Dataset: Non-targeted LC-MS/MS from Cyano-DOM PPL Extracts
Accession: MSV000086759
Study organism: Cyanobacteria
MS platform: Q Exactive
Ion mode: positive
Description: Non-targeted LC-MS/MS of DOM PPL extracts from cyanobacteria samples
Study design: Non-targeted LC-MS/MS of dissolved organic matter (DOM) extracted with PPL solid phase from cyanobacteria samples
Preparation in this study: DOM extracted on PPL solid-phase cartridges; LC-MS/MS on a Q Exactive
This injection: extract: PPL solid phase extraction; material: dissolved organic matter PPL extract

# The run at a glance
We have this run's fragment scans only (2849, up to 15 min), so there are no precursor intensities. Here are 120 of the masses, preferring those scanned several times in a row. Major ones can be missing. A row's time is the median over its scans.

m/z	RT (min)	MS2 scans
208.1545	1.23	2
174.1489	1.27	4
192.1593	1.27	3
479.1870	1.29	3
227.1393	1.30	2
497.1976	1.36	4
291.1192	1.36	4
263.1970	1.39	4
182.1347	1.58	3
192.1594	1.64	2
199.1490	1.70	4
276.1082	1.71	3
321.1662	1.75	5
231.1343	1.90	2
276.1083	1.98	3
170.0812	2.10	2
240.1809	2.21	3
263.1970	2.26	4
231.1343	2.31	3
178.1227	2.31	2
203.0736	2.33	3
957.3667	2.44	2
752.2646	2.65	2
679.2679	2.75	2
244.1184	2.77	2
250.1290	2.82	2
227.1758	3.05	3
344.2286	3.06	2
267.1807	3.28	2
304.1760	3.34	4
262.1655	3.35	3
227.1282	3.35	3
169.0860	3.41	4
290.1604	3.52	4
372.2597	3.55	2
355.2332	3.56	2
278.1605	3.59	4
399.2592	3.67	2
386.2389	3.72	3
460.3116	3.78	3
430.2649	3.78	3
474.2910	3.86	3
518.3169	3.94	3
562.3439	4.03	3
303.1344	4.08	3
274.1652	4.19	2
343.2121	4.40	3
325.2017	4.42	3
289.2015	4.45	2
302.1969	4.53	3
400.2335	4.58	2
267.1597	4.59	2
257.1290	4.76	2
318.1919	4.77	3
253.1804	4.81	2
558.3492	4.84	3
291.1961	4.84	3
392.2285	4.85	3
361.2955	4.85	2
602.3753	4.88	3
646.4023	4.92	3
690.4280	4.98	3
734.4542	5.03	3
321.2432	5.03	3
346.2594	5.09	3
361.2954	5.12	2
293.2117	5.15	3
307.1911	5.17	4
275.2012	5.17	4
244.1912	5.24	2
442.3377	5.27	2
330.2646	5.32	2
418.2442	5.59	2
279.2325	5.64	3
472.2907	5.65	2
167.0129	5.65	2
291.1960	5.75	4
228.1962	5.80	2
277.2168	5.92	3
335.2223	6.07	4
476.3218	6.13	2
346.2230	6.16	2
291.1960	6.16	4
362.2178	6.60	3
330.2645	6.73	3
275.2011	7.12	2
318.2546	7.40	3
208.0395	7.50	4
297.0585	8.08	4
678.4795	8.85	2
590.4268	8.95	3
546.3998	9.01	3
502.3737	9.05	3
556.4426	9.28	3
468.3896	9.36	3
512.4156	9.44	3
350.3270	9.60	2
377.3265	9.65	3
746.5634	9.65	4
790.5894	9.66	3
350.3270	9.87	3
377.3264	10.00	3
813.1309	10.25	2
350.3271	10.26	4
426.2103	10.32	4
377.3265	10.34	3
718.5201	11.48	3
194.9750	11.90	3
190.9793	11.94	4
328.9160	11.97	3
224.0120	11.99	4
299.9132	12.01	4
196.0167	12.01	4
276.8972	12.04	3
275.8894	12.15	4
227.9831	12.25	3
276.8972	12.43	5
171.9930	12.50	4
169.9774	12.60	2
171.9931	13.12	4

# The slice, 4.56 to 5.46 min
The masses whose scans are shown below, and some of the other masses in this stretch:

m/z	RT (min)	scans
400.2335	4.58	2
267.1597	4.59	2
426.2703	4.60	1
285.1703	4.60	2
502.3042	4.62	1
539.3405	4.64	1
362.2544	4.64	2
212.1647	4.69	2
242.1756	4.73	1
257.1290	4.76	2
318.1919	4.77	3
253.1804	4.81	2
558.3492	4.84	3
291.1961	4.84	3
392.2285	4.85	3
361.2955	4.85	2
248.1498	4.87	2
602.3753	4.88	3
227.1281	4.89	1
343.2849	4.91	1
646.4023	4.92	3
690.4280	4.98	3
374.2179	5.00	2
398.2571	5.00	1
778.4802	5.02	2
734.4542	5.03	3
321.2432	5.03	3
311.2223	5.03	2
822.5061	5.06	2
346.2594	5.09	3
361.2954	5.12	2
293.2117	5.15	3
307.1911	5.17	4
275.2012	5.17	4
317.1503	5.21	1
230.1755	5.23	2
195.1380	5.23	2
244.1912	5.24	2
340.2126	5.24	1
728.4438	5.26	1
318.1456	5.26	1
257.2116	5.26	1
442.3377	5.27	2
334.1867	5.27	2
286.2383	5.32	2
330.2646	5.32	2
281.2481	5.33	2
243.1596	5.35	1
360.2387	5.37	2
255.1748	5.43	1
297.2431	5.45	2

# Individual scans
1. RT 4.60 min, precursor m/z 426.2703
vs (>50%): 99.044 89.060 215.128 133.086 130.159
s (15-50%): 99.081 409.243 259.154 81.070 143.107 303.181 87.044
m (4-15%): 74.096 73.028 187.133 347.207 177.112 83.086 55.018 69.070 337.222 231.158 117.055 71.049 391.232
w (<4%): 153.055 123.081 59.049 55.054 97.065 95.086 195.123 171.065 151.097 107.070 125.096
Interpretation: Ion formula C19H40NO9+; adduct and structure open. Estimated probability 0.97.
Assigned peaks:
55.018 C3H3O+
69.070 C5H9+
71.049 C4H7O+
73.028 C3H5O2+
81.070 C6H9+
83.086 C6H11+
87.044 C4H7O2+
89.060 C4H9O2+
99.044 C5H7O2+
99.081 C6H11O+
117.055 C5H9O3+
133.086 C6H13O3+
143.107 C8H15O2+
177.112 C8H17O4+
187.133 C10H19O3+
215.128 C11H19O4+
231.158 C12H23O4+
337.222 C16H33O7+ (C3H7NO2 lost)
347.207 C17H31O7+
391.232 C19H35O8+ (H2O + NH3 lost)
409.243 C19H37O9+ (NH3 lost)

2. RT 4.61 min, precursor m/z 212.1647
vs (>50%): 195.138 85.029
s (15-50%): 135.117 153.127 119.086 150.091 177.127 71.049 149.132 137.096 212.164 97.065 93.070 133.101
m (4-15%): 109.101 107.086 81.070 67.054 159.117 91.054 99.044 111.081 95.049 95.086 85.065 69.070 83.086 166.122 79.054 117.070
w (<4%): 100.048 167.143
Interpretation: Ion formula C12H22NO2+; adduct and structure open. Estimated probability 0.96.
Assigned peaks:
67.054 C5H7+
69.070 C5H9+
71.049 C4H7O+
79.054 C6H7+
81.070 C6H9+
83.086 C6H11+
85.029 C4H5O2+
85.065 C5H9O+
91.054 C7H7+
93.070 C7H9+
95.049 C6H7O+
95.086 C7H11+
97.065 C6H9O+
99.044 C5H7O2+
107.086 C8H11+
109.101 C8H13+
111.081 C7H11O+
117.070 C9H9+
119.086 C9H11+
133.101 C10H13+
135.117 C10H15+ (C2H7NO2 lost)
137.096 C9H13O+ (C3H9NO lost)
149.132 C11H17+ (CH5NO2 lost)
150.091 C9H12NO+
153.127 C10H17O+ (C2H5NO lost)
159.117 C12H15+ (2 H2O + NH3 lost)
166.122 C10H16NO+ (C2H6O lost)
177.127 C12H17O+ (H2O + NH3 lost)
195.138 C12H19O2+ (NH3 lost)
212.164 C12H22NO2+ (precursor)

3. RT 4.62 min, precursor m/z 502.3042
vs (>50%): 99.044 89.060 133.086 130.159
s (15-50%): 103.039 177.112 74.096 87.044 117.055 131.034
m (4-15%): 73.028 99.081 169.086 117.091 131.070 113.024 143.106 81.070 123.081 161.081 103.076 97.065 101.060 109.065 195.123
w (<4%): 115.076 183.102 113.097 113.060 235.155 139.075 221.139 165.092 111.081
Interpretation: Low-mass fragments fit 143.106 C8H15O2+, 133.086 C6H13O3+, 131.070 C6H11O3+, 130.159 C8H20N+, 123.081 C8H11O+, 117.091 C6H13O2+, 117.055 C5H9O3+, 113.024 C5H5O3+, 103.076 C5H11O2+, 103.039 C4H7O3+, 99.081 C6H11O+, 99.044 C5H7O2+, 89.060 C4H9O2+, 87.044 C4H7O2+, 81.070 C6H9+, 74.096 C4H12N+, 73.028 C3H5O2+. Commonly read as 133.086 (polyethylene glycol unit), 89.060 (polyethylene glycol unit), though other structures fit.

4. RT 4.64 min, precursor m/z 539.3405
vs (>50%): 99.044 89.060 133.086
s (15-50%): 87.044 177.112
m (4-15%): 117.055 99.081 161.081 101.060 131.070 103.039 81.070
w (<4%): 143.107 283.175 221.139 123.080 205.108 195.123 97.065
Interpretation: Tentative formulas, best first: C30H51O6S+ 0.84. Assuming C30H51O6S+: assigned product ions: 161.081 C7H13O4+, 131.070 C6H11O3+, 117.055 C5H9O3+, 103.039 C4H7O3+, 101.060 C5H9O2+, 99.081 C6H11O+, 99.044 C5H7O2+, 87.044 C4H7O2+, 81.070 C6H9+.

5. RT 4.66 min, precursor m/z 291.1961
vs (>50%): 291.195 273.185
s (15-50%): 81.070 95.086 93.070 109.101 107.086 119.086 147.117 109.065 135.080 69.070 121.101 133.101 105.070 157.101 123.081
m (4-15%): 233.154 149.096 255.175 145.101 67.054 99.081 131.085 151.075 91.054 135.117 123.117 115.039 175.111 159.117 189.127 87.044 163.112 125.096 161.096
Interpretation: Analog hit: FA 18:2;O3 | [M+H-2H2O]+ | delta -2.0157 | -H2. That gives C18H27O3+. Treat the relationship as a lead only.
Assigned peaks:
67.054 C5H7+
69.070 C5H9+
81.070 C6H9+
91.054 C7H7+
93.070 C7H9+
95.086 C7H11+
105.070 C8H9+
107.086 C8H11+
109.065 C7H9O+
109.101 C8H13+
119.086 C9H11+
121.101 C9H13+
123.081 C8H11O+
123.117 C9H15+
125.096 C8H13O+
131.085 C10H11+
133.101 C10H13+
135.080 C9H11O+
135.117 C10H15+
145.101 C11H13+
147.117 C11H15+
149.096 C10H13O+
157.101 C12H13+
159.117 C12H15+
161.096 C11H13O+
163.112 C11H15O+
255.175 C18H23O+ (2 H2O lost)
273.185 C18H25O2+ (H2O lost)
291.195 C18H27O3+ (precursor)

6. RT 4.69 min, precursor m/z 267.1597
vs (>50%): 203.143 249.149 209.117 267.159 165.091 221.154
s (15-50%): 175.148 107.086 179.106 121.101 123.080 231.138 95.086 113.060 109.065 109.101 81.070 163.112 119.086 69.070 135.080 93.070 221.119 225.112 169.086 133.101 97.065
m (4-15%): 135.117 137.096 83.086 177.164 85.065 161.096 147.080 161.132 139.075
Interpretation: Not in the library, but it fragments like parthenolide (C=C1C(=O)OC2C1CCC(C)=CCCC1(C)OC21) offset by +18.0106 = +H2O. Ion formula C15H23O4+. Treat the relationship as a lead only.
Assigned peaks:
69.070 C5H9+
81.070 C6H9+
85.065 C5H9O+
93.070 C7H9+
95.086 C7H11+
97.065 C6H9O+
107.086 C8H11+
109.065 C7H9O+
109.101 C8H13+
119.086 C9H11+
121.101 C9H13+
123.080 C8H11O+
133.101 C10H13+
135.080 C9H11O+
137.096 C9H13O+
139.075 C8H11O2+
147.080 C10H11O+
161.096 C11H13O+
161.132 C12H17+
163.112 C11H15O+
165.091 C10H13O2+
169.086 C9H13O3+ (C6H10O lost)
175.148 C13H19+ (C2H4O4 lost)
179.106 C11H15O2+ (C4H8O2 lost)
203.143 C14H19O+ (CH2O2 + H2O lost)
209.117 C12H17O3+ (C3H6O lost)
221.154 C14H21O2+ (CH2O2 lost)
231.138 C15H19O2+ (2 H2O lost)
249.149 C15H21O3+ (H2O lost)
267.159 C15H23O4+ (precursor)

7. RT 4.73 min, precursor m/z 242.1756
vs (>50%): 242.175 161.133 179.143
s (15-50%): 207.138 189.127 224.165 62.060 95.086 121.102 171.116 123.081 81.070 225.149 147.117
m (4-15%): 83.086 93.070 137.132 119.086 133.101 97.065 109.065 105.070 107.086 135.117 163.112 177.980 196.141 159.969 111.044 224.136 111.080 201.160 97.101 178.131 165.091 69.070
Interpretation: Ion formula C13H24NO3+; adduct and structure open. Estimated probability 0.99.
Assigned peaks:
62.060 C2H8NO+
69.070 C5H9+
81.070 C6H9+
83.086 C6H11+
93.070 C7H9+
95.086 C7H11+
97.065 C6H9O+
97.101 C7H13+
105.070 C8H9+
107.086 C8H11+
109.065 C7H9O+
111.044 C6H7O2+
111.080 C7H11O+
119.086 C9H11+
121.102 C9H13+
123.081 C8H11O+
133.101 C10H13+
135.117 C10H15+
137.132 C10H17+
147.117 C11H15+
161.133 C12H17+
163.112 C11H15O+
165.091 C10H13O2+
171.116 C13H15+
179.143 C12H19O+ (CH5NO2 lost)
189.127 C13H17O+ (2 H2O + NH3 lost)
207.138 C13H19O2+ (H2O + NH3 lost)
224.165 C13H22NO2+ (H2O lost)
225.149 C13H21O3+ (NH3 lost)
242.175 C13H24NO3+ (precursor)

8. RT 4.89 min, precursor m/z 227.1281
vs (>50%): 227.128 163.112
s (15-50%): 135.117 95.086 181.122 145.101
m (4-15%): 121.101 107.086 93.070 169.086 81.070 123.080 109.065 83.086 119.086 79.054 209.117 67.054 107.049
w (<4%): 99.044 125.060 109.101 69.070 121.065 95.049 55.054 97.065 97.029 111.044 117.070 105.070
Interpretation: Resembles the [M+H]+ spectrum of Dihydroactinidiolide (CC1(C)CCCC2(C)OC(=O)C=C12, m/z 181.1223); the precursor differs by +CH2O2. Ion C12H19O4+, neutral C12H18O4. The link is tentative.
Assigned peaks:
55.054 C4H7+
67.054 C5H7+
69.070 C5H9+
79.054 C6H7+
81.070 C6H9+
93.070 C7H9+
95.049 C6H7O+
95.086 C7H11+
97.065 C6H9O+
99.044 C5H7O2+
105.070 C8H9+
107.049 C7H7O+
107.086 C8H11+
109.065 C7H9O+
109.101 C8H13+
111.044 C6H7O2+
117.070 C9H9+
119.086 C9H11+
121.065 C8H9O+
121.101 C9H13+
123.080 C8H11O+
125.060 C7H9O2+
135.117 C10H15+ (C2H4O4 lost)
145.101 C11H13+
163.112 C11H15O+ (CH2O2 + H2O lost)
169.086 C9H13O3+ (C3H6O lost)
181.122 C11H17O2+ (CH2O2 lost)
209.117 C12H17O3+ (H2O lost)
227.128 C12H19O4+ (precursor)

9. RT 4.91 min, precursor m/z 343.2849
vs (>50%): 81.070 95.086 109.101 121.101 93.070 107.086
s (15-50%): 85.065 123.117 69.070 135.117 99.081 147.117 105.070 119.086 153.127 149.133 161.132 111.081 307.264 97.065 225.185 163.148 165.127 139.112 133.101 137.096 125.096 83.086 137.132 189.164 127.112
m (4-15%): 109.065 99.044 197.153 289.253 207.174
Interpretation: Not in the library, but it fragments like FA 18:1;O2 offset by +28.0313 = +C2H4. So [M+H]+ of C20H38O4. The scaffold is a hypothesis.
Assigned peaks:
69.070 C5H9+
81.070 C6H9+
83.086 C6H11+
85.065 C5H9O+
93.070 C7H9+
95.086 C7H11+
97.065 C6H9O+
99.081 C6H11O+
105.070 C8H9+
107.086 C8H11+
109.101 C8H13+
111.081 C7H11O+
119.086 C9H11+
121.101 C9H13+
123.117 C9H15+
125.096 C8H13O+
133.101 C10H13+
135.117 C10H15+
137.132 C10H17+
139.112 C9H15O+
147.117 C11H15+
149.133 C11H17+
153.127 C10H17O+
163.148 C12H19+
289.253 C20H33O+ (3 H2O lost)
307.264 C20H35O2+ (2 H2O lost)

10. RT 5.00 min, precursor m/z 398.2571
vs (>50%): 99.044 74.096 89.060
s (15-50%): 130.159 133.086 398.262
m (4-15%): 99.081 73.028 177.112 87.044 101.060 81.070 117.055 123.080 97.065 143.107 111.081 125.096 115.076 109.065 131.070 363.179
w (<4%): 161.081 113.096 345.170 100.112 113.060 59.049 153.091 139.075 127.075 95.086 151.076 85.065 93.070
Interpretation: Tentative formulas, best first: C18H40NO6S+ 0.10. Low-mass fragments fit 133.086 C6H13O3+, 130.159 C8H20N+, 123.080 C8H11O+, 117.055 C5H9O3+, 101.060 C5H9O2+, 99.081 C6H11O+, 99.044 C5H7O2+, 89.060 C4H9O2+, 87.044 C4H7O2+, 81.070 C6H9+, 74.096 C4H12N+, 73.028 C3H5O2+. Commonly read as 133.086 (polyethylene glycol unit), 89.060 (polyethylene glycol unit), though other structures fit.

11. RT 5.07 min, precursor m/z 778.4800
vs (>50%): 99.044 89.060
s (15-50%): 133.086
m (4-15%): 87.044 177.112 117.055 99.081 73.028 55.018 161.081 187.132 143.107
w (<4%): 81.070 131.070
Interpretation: C35H72NO17+; most likely C35H68O17 as [M+NH4]+. No structure assigned. Estimated probability 0.98.
Ranked candidates for C35H68O17 [M+NH4]+:
C#CCOCCOCCOCCOCCOCCOCCOCCOCCOCCOCCOCCOCCOCCOCCOCCOCCO (16%)
none of these (84%)
Assigned peaks:
55.018 C3H3O+
73.028 C3H5O2+
87.044 C4H7O2+
89.060 C4H9O2+
99.044 C5H7O2+
99.081 C6H11O+
117.055 C5H9O3+
133.086 C6H13O3+
143.107 C8H15O2+
161.081 C7H13O4+
177.112 C8H17O4+
187.132 C10H19O3+

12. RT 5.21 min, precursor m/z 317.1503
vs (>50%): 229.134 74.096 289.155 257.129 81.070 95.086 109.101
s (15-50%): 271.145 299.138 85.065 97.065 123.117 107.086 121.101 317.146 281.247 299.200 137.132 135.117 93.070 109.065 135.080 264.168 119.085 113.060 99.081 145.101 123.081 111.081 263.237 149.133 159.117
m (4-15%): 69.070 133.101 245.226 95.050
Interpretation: Ion formula probably C17H21N2O4+. Estimated probability 0.78.
Assigned peaks:
69.070 C5H9+
74.096 C4H12N+
81.070 C6H9+
85.065 C5H9O+
93.070 C7H9+
95.050 C6H7O+
95.086 C7H11+
97.065 C6H9O+
99.081 C6H11O+
107.086 C8H11+
109.065 C7H9O+
109.101 C8H13+
111.081 C7H11O+
113.060 C6H9O2+
119.085 C9H11+
121.101 C9H13+
123.081 C8H11O+
123.117 C9H15+
133.101 C10H13+
135.080 C9H11O+
135.117 C10H15+
137.132 C10H17+
145.101 C11H13+
149.133 C11H17+
159.117 C12H15+
229.134 C14H17N2O+ (C3H4O3 lost)
257.129 C15H17N2O2+ (C2H4O2 lost)
271.145 C16H19N2O2+ (CH2O2 lost)
289.155 C16H21N2O3+ (CO lost)
299.138 C17H19N2O3+ (H2O lost)

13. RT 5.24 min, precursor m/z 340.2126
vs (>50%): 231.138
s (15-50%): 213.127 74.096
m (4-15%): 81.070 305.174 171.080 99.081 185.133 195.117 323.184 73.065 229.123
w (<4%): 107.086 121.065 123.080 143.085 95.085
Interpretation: Ion formula C18H30NO5+; adduct and structure open. Estimated probability 1.00.
Assigned peaks:
73.065 C4H9O+
81.070 C6H9+
99.081 C6H11O+
171.080 C12H11O+
185.133 C14H17+
195.117 C15H15+
213.127 C15H17O+
229.123 C15H17O2+
231.138 C15H19O2+
305.174 C18H25O4+ (H2O + NH3 lost)
323.184 C18H27O5+ (NH3 lost)

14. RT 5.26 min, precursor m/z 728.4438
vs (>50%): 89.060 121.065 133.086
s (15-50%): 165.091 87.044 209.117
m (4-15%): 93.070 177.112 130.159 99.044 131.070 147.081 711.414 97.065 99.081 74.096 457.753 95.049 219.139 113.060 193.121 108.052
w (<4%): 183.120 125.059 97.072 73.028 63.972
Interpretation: Tentatively OCCOCCOCCOCCOCCOCCOCCOCCOCCOCCOCCOCCOCCOCCOc1ccccc1 (C34H62O15, [M+NH4]+). Estimated probability 0.62. Class: Phenol ethers.
Ranked candidates for C34H62O15 [M+NH4]+:
OCCOCCOCCOCCOCCOCCOCCOCCOCCOCCOCCOCCOCCOCCOc1ccccc1 (62%)
none of these (38%)
Assigned peaks:
87.044 C4H7O2+
89.060 C4H9O2+
93.070 C7H9+
95.049 C6H7O+
97.065 C6H9O+
99.044 C5H7O2+
99.081 C6H11O+
113.060 C6H9O2+
121.065 C8H9O+
131.070 C6H11O3+
133.086 C6H13O3+
147.081 C10H11O+
165.091 C10H13O2+
177.112 C8H17O4+
209.117 C12H17O3+
219.139 C14H19O2+
711.414 C34H63O15+ (NH3 lost)

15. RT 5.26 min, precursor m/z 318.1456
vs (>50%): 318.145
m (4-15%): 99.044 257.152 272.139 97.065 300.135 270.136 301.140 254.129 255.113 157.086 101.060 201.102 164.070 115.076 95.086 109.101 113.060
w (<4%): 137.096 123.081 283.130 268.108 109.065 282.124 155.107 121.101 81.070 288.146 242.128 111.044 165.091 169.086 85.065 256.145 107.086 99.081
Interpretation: C16H20N3O4+; most likely C16H19N3O4 as [M+H]+. No structure assigned. Estimated probability 0.81.
Assigned peaks:
81.070 C6H9+
85.065 C5H9O+
95.086 C7H11+
97.065 C6H9O+
99.044 C5H7O2+
99.081 C6H11O+
101.060 C5H9O2+
107.086 C8H11+
109.065 C7H9O+
109.101 C8H13+
111.044 C6H7O2+
113.060 C6H9O2+
115.076 C6H11O2+
121.101 C9H13+
123.081 C8H11O+
137.096 C9H13O+
155.107 C9H15O2+
157.086 C8H13O3+
164.070 C9H10NO2+
165.091 C10H13O2+
169.086 C9H13O3+
201.102 C12H13N2O+
242.128 C14H16N3O+ (C2H4O3 lost)
254.129 C15H16N3O+ (CH2O2 + H2O lost)
255.113 C15H15N2O2+ (CH5NO2 lost)
256.145 C15H18N3O+ (CH2O3 lost)
257.152 C15H19N3O+•
268.108 C15H14N3O2+
272.139 C15H18N3O2+ (CH2O2 lost)
282.124 C16H16N3O2+ (2 H2O lost)
300.135 C16H18N3O3+ (H2O lost)
318.145 C16H20N3O4+ (precursor)

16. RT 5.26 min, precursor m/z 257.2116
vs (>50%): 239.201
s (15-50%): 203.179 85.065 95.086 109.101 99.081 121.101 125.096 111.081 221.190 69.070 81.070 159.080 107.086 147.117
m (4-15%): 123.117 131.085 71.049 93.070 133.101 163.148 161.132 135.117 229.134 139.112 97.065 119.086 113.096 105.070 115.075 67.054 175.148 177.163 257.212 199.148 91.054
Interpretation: Ion formula C15H29O3+; adduct and structure open. Estimated probability 0.99.
Assigned peaks:
67.054 C5H7+
69.070 C5H9+
71.049 C4H7O+
81.070 C6H9+
85.065 C5H9O+
91.054 C7H7+
93.070 C7H9+
95.086 C7H11+
97.065 C6H9O+
99.081 C6H11O+
105.070 C8H9+
107.086 C8H11+
109.101 C8H13+
111.081 C7H11O+
113.096 C7H13O+
115.075 C6H11O2+
119.086 C9H11+
121.101 C9H13+
123.117 C9H15+
125.096 C8H13O+
131.085 C10H11+
133.101 C10H13+
135.117 C10H15+
139.112 C9H15O+
161.132 C12H17+
163.148 C12H19+
175.148 C13H19+
177.163 C13H21+
203.179 C15H23+ (3 H2O lost)
221.190 C15H25O+ (2 H2O lost)
239.201 C15H27O2+ (H2O lost)
257.212 C15H29O3+ (precursor)

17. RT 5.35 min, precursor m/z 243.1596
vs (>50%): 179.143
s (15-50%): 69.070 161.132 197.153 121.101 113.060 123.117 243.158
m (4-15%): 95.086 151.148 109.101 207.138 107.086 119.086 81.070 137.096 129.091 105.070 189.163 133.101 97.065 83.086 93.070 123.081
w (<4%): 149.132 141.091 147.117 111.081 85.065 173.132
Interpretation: Ion formula C13H23O4+; adduct and structure open. Estimated probability 1.00.
Assigned peaks:
69.070 C5H9+
81.070 C6H9+
83.086 C6H11+
93.070 C7H9+
95.086 C7H11+
97.065 C6H9O+
105.070 C8H9+
107.086 C8H11+
109.101 C8H13+
113.060 C6H9O2+
119.086 C9H11+
121.101 C9H13+
123.081 C8H11O+
123.117 C9H15+
129.091 C7H13O2+
133.101 C10H13+
137.096 C9H13O+
151.148 C11H19+ (C2H4O4 lost)
161.132 C12H17+
179.143 C12H19O+ (CH2O2 + H2O lost)
197.153 C12H21O2+ (CH2O2 lost)
207.138 C13H19O2+ (2 H2O lost)
243.158 C13H23O4+ (precursor)

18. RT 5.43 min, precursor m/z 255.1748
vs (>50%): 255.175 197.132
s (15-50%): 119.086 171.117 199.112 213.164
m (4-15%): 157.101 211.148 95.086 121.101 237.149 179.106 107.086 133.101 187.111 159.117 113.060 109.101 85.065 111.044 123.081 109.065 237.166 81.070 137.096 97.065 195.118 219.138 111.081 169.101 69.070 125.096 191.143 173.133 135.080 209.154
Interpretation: Ion formula C18H23O+; adduct and structure open. Estimated probability 1.00.
Assigned peaks:
69.070 C5H9+
81.070 C6H9+
85.065 C5H9O+
95.086 C7H11+
97.065 C6H9O+
107.086 C8H11+
109.065 C7H9O+
109.101 C8H13+
111.081 C7H11O+
119.086 C9H11+
121.101 C9H13+
123.081 C8H11O+
125.096 C8H13O+
133.101 C10H13+
135.080 C9H11O+
137.096 C9H13O+
157.101 C12H13+ (C6H10O lost)
159.117 C12H15+ (C6H8O lost)
169.101 C13H13+ (C5H10O lost)
171.117 C13H15+ (C5H8O lost)
173.133 C13H17+ (C5H6O lost)
187.111 C13H15O+ (C5H8 lost)
191.143 C13H19O+ (C5H4 lost)
195.118 C15H15+ (C3H8O lost)
197.132 C15H17+ (C3H6O lost)
199.112 C14H15O+ (C4H8 lost)
211.148 C16H19+ (C2H4O lost)
213.164 C16H21+ (C2H2O lost)
255.175 C18H23O+ (precursor)

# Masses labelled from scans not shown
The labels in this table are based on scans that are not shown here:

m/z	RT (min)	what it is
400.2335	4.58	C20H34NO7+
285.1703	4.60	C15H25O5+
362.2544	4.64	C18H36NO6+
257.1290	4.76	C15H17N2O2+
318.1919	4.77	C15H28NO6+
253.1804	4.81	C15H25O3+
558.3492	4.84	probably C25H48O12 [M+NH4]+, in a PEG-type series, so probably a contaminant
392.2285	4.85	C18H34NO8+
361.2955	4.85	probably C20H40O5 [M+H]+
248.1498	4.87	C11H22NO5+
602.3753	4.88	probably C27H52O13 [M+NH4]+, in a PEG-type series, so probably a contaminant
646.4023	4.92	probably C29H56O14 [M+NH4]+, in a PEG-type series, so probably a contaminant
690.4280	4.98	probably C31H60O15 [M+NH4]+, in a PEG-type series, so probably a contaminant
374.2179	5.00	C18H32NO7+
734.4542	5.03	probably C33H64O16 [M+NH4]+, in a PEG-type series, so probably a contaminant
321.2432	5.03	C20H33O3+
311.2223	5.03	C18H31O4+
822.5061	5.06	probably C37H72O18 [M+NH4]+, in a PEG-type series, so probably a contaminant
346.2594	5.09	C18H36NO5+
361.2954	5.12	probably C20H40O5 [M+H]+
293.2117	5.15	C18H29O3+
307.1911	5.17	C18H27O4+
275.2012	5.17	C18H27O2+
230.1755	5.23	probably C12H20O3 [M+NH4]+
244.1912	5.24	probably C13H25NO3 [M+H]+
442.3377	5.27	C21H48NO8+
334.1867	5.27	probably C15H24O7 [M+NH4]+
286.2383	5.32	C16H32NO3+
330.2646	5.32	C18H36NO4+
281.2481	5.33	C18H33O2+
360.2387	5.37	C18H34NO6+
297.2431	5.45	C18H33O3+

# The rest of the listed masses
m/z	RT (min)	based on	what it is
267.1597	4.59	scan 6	C15H23O4+
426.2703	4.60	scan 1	C19H40NO9+, in a PEG-type series, so probably a contaminant
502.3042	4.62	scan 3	unlabelled
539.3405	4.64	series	likely a PEG-type polymer or detergent, one of a series with steps of C2H4O
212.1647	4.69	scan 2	C12H22NO2+
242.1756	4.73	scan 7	C13H24NO3+
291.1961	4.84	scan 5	C18H27O3+
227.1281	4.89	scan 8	probably C12H18O4 [M+H]+
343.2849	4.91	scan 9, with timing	probably [M+H-H2O]+ of the molecule that gives 361.2955 (C20H40O5)
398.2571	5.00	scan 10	unlabelled
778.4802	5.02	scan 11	probably C35H68O17 [M+NH4]+, in a PEG-type series, so probably a contaminant
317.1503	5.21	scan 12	tentatively C17H21N2O4+
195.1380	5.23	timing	probably [M+H-H2O]+ of the molecule that gives 230.1755 (C12H20O3)
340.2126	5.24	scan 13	C18H30NO5+
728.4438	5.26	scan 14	tentatively OCCOCCOCCOCCOCCOCCOCCOCCOCCOCCOCCOCCOCCOCCOc1ccccc1, C34H62O15 [M+NH4]+, usually a lab contaminant
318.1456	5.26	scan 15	probably C16H19N3O4 [M+H]+
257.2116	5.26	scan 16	C15H29O3+
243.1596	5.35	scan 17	C13H23O4+
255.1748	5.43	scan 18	C18H23O+

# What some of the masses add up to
- At 4.85 min, 2 masses probably come from one molecule, C20H40O5: 361.2955 [M+H]+ and 343.2849 [M+H-H2O]+.
- At 5.23 min, 2 masses probably come from one molecule, C12H20O3: 230.1755 [M+NH4]+ and 195.1380 [M+H-H2O]+.